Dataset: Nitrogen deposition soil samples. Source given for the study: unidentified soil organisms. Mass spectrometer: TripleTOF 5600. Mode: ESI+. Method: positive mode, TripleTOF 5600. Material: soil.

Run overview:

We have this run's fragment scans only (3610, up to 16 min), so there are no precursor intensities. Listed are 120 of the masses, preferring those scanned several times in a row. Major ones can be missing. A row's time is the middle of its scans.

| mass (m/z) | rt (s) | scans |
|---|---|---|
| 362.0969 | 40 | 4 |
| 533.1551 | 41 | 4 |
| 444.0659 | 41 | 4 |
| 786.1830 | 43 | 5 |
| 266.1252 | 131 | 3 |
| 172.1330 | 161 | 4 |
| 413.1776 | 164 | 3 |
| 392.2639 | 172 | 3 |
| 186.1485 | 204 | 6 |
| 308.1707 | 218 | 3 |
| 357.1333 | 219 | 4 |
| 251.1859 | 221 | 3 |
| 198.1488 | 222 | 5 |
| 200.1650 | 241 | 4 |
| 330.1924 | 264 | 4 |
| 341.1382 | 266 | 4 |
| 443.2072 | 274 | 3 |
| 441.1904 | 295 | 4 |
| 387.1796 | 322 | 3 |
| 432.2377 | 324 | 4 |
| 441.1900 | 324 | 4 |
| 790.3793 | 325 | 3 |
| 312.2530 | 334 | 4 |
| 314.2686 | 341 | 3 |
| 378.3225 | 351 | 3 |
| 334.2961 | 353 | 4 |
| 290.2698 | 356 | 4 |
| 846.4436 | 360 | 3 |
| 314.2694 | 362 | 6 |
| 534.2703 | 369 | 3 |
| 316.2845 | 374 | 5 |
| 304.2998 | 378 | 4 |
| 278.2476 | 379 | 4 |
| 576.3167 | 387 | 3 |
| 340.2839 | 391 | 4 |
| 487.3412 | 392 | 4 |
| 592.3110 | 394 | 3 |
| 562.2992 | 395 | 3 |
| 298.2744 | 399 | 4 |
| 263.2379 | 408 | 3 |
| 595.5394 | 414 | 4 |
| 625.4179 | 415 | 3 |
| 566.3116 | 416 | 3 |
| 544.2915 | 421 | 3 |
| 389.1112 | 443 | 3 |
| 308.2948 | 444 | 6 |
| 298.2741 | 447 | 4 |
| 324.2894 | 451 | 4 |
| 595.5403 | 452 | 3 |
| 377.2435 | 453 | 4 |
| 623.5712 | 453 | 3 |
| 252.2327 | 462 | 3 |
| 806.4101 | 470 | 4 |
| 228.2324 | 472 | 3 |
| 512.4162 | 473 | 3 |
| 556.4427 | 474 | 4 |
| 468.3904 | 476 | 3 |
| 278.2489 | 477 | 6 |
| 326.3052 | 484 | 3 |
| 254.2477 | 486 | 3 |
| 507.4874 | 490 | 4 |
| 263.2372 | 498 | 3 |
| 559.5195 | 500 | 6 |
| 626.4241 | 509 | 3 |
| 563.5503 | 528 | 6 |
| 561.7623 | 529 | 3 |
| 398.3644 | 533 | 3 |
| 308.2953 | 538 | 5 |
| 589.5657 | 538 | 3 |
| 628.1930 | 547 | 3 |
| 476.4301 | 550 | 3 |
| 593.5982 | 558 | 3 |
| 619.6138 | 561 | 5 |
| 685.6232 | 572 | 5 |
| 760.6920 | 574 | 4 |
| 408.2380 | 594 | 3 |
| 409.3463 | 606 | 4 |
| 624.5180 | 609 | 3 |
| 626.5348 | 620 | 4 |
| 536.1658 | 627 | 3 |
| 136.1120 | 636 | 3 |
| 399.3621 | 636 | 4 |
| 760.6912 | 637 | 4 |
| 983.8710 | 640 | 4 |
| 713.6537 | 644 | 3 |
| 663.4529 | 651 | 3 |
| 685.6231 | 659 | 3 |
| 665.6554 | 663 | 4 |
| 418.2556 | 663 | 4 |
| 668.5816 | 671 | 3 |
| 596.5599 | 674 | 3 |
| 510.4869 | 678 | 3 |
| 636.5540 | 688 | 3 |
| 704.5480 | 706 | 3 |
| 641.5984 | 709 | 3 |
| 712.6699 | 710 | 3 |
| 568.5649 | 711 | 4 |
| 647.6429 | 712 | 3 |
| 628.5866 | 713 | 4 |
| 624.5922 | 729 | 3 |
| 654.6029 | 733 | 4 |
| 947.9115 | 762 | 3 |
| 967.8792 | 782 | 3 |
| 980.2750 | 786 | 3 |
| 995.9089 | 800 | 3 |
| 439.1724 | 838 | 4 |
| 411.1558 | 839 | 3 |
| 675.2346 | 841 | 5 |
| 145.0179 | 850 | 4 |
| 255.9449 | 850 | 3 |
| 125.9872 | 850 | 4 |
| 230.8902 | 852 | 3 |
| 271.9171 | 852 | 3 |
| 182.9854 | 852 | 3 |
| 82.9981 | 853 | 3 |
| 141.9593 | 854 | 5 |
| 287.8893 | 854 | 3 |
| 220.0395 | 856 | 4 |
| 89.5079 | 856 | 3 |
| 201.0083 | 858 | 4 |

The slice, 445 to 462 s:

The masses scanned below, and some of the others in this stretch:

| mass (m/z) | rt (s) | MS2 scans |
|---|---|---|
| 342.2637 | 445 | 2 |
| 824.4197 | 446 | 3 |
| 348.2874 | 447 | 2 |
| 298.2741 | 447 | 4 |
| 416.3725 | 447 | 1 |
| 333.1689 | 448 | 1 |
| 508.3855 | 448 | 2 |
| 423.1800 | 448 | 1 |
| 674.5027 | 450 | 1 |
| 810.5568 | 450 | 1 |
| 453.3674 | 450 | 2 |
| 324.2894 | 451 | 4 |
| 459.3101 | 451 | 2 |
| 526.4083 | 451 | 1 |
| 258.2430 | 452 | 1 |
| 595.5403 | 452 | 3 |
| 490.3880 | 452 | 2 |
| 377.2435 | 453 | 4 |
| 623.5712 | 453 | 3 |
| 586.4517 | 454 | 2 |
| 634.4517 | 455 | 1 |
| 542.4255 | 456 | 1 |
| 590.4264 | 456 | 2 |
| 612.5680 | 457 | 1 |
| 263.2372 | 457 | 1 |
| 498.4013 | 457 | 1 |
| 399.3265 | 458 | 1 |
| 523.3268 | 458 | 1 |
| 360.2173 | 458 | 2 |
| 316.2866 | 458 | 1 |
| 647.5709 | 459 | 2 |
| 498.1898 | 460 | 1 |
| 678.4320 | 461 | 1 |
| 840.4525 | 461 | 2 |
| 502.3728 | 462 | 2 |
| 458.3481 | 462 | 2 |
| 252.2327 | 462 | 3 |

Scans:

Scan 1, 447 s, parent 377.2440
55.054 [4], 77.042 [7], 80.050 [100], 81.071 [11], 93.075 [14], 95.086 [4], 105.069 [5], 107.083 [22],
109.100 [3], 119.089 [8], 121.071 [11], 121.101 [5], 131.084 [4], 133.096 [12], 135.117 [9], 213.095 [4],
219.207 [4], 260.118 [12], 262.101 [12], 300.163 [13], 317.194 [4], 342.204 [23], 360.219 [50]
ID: Ion formula probably C21H33N2O4+. (p = 0.81).
Peak formulas, by exact mass:
  80.050 = C5H6N+
  105.069 = C8H9+
  121.101 = C9H13+
  131.084 = C10H11+
  133.096 = C5H13N2O2+
  135.117 = C10H15+
  342.204 = C21H28NO3+
  360.219 = C21H30NO4+

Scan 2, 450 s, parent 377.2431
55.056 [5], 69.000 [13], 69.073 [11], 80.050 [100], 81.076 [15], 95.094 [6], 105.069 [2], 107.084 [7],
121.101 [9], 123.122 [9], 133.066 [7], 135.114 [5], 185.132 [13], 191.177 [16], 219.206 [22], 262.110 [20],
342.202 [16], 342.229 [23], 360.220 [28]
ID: Ion formula probably C21H33N2O4+. This scan alone may not settle the call. (p = 0.79).
Peak formulas, by exact mass:
  80.050 = C5H6N+
  121.101 = C9H13+
  133.066 = C9H9O+
  185.132 = C14H17+
  219.206 = C11H27N2O2+

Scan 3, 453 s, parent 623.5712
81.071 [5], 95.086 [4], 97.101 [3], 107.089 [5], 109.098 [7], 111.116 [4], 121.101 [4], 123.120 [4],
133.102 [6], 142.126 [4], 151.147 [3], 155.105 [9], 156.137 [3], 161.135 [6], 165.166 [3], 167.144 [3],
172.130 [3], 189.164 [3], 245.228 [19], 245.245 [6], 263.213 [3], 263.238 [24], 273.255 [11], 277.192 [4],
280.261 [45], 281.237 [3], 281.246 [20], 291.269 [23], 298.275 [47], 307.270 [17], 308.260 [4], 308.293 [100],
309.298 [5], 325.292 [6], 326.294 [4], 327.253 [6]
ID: By mass alone: 133.102 C10H13+, 81.071 C6H9+.

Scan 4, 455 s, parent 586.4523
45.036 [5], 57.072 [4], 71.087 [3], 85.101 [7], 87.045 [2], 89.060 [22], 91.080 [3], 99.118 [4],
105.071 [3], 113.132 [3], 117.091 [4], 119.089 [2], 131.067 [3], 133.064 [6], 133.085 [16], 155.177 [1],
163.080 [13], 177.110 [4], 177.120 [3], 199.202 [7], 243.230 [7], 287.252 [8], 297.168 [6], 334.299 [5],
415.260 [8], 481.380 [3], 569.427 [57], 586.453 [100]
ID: C29H64NO10+; most likely C29H60O10 as [M+NH4]+. No structure assigned. (p = 0.92). Class: Organooxygen compounds.
Chance of each structure for C29H60O10 [M+NH4]+:
  0.49 CCCCCCCCCCCOCCOCCOCCOCCOCCOCCOCCOCCOCCO
  0.51 not listed
Peak formulas, by exact mass:
  85.101 = C6H13+
  89.060 = C4H9O2+
  99.118 = C7H15+
  105.071 = C8H9+
  113.132 = C8H17+
  117.091 = C6H13O2+
  133.064 = C9H9O+
  133.085 = C6H13O3+
  243.230 = C15H31O2+
  297.168 = C16H25O5+
  569.427 = C29H61O10+
  586.453 = precursor

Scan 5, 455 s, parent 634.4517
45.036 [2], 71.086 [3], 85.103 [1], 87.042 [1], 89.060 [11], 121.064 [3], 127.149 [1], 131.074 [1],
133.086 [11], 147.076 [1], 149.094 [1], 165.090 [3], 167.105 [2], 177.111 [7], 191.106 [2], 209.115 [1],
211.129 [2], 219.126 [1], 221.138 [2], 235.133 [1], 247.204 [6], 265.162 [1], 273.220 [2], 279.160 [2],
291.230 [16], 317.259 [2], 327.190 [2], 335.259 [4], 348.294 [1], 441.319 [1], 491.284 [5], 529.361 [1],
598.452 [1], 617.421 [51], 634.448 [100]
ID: [M+NH4]+ of C33H60O10; best candidate, uncertain: Nonoxynol-9, CCCCCCCCCc1ccc(OCCOCCOCCOCCOCCOCCOCCOCCOCCO)cc1. (p = 0.51). Class: Phenol ethers.
Chance of each structure for C33H60O10 [M+NH4]+:
  0.51 Nonoxynol-9, CCCCCCCCCc1ccc(OCCOCCOCCOCCOCCOCCOCCOCCOCCO)cc1
  0.07 CCC(C)CCC(CC)c1ccc(OCCOCCOCCOCCOCCOCCOCCOCCOCCO)cc1
  0.06 CCC(C)CC(C)(CC)c1ccc(OCCOCCOCCOCCOCCOCCOCCOCCOCCO)cc1
  0.05 CCCCCCC(C)(C)c1ccc(OCCOCCOCCOCCOCCOCCOCCOCCOCCO)cc1
  0.31 not listed
Peak formulas, by exact mass:
  71.086 = C5H11+
  89.060 = C4H9O2+
  121.064 = C8H9O+
  133.086 = C6H13O3+
  165.090 = C10H13O2+
  177.111 = C8H17O4+
  191.106 = C12H15O2+
  247.204 = C17H27O+
  273.220 = C19H29O+
  291.230 = C19H31O2+
  335.259 = C21H35O3+
  491.284 = C24H43O10+
  617.421 = C33H61O10+
  634.448 = precursor

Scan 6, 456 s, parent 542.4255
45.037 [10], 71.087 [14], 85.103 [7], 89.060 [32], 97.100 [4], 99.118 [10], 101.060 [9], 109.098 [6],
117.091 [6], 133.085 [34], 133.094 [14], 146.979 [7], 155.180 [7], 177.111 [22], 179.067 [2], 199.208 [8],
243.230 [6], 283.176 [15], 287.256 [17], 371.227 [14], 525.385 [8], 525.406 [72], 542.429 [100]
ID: C27H60NO9+; most likely C27H56O9 as [M+NH4]+. No structure assigned.

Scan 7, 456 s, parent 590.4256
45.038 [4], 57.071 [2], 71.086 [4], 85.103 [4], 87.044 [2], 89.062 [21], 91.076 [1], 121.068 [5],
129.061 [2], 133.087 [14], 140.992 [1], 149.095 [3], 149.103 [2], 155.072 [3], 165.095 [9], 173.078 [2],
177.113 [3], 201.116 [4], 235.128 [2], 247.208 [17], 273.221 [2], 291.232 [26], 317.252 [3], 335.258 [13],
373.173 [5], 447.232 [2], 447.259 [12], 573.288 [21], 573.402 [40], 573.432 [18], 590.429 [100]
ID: Ion formula probably C31H60NO9+. This scan alone may not settle the call.

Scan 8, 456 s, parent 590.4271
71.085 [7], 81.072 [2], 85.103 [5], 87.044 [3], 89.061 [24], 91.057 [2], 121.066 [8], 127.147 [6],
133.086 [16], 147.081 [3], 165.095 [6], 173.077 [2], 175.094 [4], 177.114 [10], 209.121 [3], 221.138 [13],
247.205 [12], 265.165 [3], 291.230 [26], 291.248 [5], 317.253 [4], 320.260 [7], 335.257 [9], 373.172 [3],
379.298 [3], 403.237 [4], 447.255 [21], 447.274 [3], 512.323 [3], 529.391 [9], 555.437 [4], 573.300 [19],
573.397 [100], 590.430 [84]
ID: [M+NH4]+ of C31H56O9; a weak lead is CCCCCCCCCc1ccc(OCCOCCOCCOCCOCCOCCOCCOCCO)cc1 or something close to it. (p = 0.52).
Chance of each structure for C31H56O9 [M+NH4]+:
  0.43 CCCCCCCCCc1ccc(OCCOCCOCCOCCOCCOCCOCCOCCO)cc1
  0.11 CCCCCCC(C)(C)c1ccc(OCCOCCOCCOCCOCCOCCOCCOCCO)cc1
  0.04 CCCCC(CCCC)c1ccc(OCCOCCOCCOCCOCCOCCOCCOCCO)cc1
  0.04 CCC(C)CCC(CC)c1ccc(OCCOCCOCCOCCOCCOCCOCCOCCO)cc1
  0.38 not listed
Peak formulas, by exact mass:
  71.085 = C5H11+
  85.103 = C6H13+
  121.066 = C8H9O+
  127.147 = C9H19+
  247.205 = C17H27O+
  291.230 = C19H31O2+
  320.260 = C20H34NO2+
  447.255 = C22H39O9+
  573.397 = C31H57O9+
  590.430 = precursor

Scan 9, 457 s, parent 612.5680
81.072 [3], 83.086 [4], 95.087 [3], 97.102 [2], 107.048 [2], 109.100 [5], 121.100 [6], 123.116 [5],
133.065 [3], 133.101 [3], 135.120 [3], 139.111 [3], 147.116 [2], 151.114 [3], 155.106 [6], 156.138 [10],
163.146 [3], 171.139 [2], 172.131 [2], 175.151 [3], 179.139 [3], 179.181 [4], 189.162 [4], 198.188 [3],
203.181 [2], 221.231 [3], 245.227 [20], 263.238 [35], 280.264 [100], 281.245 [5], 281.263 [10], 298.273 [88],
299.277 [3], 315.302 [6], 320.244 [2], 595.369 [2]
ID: Composition C36H74N3O4+; not identified further. Another ion of the same compound would help confirm this. (p = 0.91).
Peak formulas, by exact mass:
  109.100 = C8H13+
  121.100 = C9H13+
  123.116 = C9H15+
  155.106 = C9H15O2+
  156.138 = C9H18NO+
  179.181 = C13H23+
  245.227 = C18H29+
  263.238 = C18H31O+
  280.264 = C18H34NO+
  298.273 = C18H36NO2+

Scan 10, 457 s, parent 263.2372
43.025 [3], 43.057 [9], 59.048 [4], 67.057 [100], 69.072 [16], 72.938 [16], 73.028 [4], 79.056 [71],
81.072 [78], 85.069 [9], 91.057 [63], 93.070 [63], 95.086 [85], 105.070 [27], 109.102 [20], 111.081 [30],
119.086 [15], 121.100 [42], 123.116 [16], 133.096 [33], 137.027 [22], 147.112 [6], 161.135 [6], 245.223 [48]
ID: Composition C18H31O+; not identified further. Another ion of the same compound would help confirm this. Much of the strong signal is not assigned to this ion.

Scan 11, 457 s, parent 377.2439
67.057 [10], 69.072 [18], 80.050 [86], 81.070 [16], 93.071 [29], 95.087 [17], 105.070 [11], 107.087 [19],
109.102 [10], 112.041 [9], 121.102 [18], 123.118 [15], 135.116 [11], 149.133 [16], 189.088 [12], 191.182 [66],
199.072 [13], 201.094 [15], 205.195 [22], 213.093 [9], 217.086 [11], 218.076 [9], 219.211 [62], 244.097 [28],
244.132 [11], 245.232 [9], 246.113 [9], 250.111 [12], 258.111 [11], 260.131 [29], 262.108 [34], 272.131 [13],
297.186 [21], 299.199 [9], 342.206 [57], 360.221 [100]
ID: Ion formula probably C21H33N2O4+. This scan alone may not settle the call. (p = 0.78).
Peak formulas, by exact mass:
  80.050 = C5H6N+
  81.070 = C6H9+
  93.071 = C7H9+
  105.070 = C8H9+
  107.087 = C8H11+
  109.102 = C8H13+
  121.102 = C9H13+
  123.118 = C9H15+
  135.116 = C10H15+
  149.133 = C11H17+
  189.088 = C7H13N2O4+
  199.072 = C8H11N2O4+
  205.195 = C15H25+
  217.086 = C13H13O3+
  219.211 = C16H27+
  244.132 = C15H18NO2+
  246.113 = C14H16NO3+
  262.108 = C14H16NO4+
  297.186 = C20H25O2+
  342.206 = C21H28NO3+

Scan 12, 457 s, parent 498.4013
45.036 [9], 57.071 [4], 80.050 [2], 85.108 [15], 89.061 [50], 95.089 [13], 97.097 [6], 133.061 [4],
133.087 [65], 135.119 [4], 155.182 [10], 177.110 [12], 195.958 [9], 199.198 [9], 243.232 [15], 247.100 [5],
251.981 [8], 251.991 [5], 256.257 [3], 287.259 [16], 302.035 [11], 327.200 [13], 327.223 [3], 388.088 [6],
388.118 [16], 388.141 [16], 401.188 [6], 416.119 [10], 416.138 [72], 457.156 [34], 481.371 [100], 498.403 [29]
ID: [M+NH4]+ of C25H52O8; a weak lead is CCCCCCCCCCCOCCOCCOCCOCCOCCOCCOCCO or something close to it. This scan alone may not settle the call. (p = 0.61).
Peak formulas, by exact mass:
  89.061 = C4H9O2+
  133.087 = C6H13O3+
  243.232 = C15H31O2+
  327.200 = C14H31O8+
  481.371 = C25H53O8+
  498.403 = precursor

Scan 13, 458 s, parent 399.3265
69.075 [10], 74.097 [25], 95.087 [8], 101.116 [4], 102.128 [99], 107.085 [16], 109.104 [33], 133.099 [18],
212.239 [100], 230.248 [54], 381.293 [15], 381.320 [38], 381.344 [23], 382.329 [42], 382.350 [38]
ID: By mass alone: 107.085 C8H11+, 102.128 C6H16N+, 95.087 C7H11+, 74.097 C4H12N+.

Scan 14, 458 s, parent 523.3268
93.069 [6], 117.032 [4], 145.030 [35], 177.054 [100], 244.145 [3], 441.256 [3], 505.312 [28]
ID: Composition C29H47O8+; not identified further. (p = 0.97). Class: Cinnamic acids and derivatives.
Chance of each structure for C29H46O8 [M+H]+:
  0.15 COc1cc(C=CC(=O)OCCCCCCCCCCCCCCCC(=O)OC(CO)CO)ccc1O
  0.06 COc1cc(C=CC(=O)OCCCCCCCCCCCCCCCC(=O)OCC(O)CO)ccc1O (in silico)
  0.79 not listed
Peak formulas, by exact mass:
  93.069 = C7H9+
  145.030 = C9H5O2+
  177.054 = C10H9O3+
  505.312 = C29H45O7+

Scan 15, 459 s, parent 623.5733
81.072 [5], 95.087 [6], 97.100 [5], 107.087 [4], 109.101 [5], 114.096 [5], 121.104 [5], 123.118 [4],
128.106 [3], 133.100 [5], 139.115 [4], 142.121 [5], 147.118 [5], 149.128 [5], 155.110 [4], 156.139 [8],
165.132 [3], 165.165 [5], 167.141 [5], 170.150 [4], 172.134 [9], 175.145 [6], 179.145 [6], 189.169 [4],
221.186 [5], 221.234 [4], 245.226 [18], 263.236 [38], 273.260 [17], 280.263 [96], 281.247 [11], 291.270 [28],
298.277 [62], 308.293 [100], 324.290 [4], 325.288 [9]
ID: By mass alone: 97.100 C7H13+, 95.087 C7H11+.

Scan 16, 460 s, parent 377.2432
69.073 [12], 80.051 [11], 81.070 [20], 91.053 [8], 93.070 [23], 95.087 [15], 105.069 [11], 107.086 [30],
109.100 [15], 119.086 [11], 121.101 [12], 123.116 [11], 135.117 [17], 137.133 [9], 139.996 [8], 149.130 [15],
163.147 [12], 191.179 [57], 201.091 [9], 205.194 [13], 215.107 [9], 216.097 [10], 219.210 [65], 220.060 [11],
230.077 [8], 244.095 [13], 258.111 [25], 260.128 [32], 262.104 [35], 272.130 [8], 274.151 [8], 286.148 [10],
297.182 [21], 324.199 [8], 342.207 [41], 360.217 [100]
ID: Candidate ion formulas, none certain: C21H33N2O4+, score 0.82. If C21H33N2O4+: assigned product ions: 360.217 C21H30NO4+, 342.207 C21H28NO3+, 260.128 C15H18NO3+, 220.060 C11H10NO4+, 219.210 C16H27+, 215.107 C14H15O2+, 205.194 C15H25+, 201.091 C13H13O2+, 191.179 C14H23+, 137.133 C10H17+, 135.117 C10H15+, 123.116 C9H15+, 121.101 C9H13+, 119.086 C9H11+, 109.100 C8H13+, 107.086 C8H11+, 105.069 C8H9+, 93.070 C7H9+, 81.070 C6H9+. Losses from the precursor: NH3 to 360.217, H2O + NH3 to 342.207.

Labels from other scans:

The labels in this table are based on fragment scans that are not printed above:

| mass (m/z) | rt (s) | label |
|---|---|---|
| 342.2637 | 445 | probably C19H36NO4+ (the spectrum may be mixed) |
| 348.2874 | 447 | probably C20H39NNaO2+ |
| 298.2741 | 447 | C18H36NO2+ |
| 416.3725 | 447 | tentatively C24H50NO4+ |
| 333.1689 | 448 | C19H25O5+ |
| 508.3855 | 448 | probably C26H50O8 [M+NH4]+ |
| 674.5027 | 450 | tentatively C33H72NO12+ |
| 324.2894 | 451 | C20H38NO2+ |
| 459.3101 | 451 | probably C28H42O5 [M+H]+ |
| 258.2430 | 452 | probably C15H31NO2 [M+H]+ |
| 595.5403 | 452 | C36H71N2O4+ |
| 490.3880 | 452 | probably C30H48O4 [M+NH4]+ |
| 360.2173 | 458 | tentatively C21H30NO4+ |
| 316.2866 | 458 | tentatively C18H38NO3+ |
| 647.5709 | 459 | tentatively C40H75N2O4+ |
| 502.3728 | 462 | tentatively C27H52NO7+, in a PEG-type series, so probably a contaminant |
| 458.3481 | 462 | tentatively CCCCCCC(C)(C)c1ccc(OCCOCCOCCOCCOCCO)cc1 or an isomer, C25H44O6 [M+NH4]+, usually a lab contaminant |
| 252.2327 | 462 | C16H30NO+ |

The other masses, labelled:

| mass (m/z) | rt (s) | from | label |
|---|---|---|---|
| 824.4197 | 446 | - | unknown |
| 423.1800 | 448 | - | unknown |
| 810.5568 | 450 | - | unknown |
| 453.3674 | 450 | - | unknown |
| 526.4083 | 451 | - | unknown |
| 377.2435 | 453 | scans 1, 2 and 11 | tentatively C21H33N2O4+ |
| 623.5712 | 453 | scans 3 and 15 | unknown |
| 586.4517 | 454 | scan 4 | probably C29H60O10 [M+NH4]+, in a PEG-type series, so probably a contaminant |
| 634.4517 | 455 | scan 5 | tentatively Nonoxynol-9, C33H60O10 [M+NH4]+, usually a lab contaminant |
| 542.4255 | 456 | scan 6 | probably C27H56O9 [M+NH4]+, in a PEG-type series, so probably a contaminant |
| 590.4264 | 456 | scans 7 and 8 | tentatively CCCCCCCCCc1ccc(OCCOCCOCCOCCOCCOCCOCCOCCO)cc1 or an isomer, C31H56O9 [M+NH4]+, usually a lab contaminant |
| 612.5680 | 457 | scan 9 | probably C36H74N3O4+ |
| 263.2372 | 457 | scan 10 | probably C18H31O+ (the spectrum may be mixed) |
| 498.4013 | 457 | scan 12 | tentatively CCCCCCCCCCCOCCOCCOCCOCCOCCOCCOCCO or an isomer, C25H52O8 [M+NH4]+, usually a lab contaminant |
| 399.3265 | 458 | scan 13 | unknown |
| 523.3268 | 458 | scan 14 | C29H47O8+ |
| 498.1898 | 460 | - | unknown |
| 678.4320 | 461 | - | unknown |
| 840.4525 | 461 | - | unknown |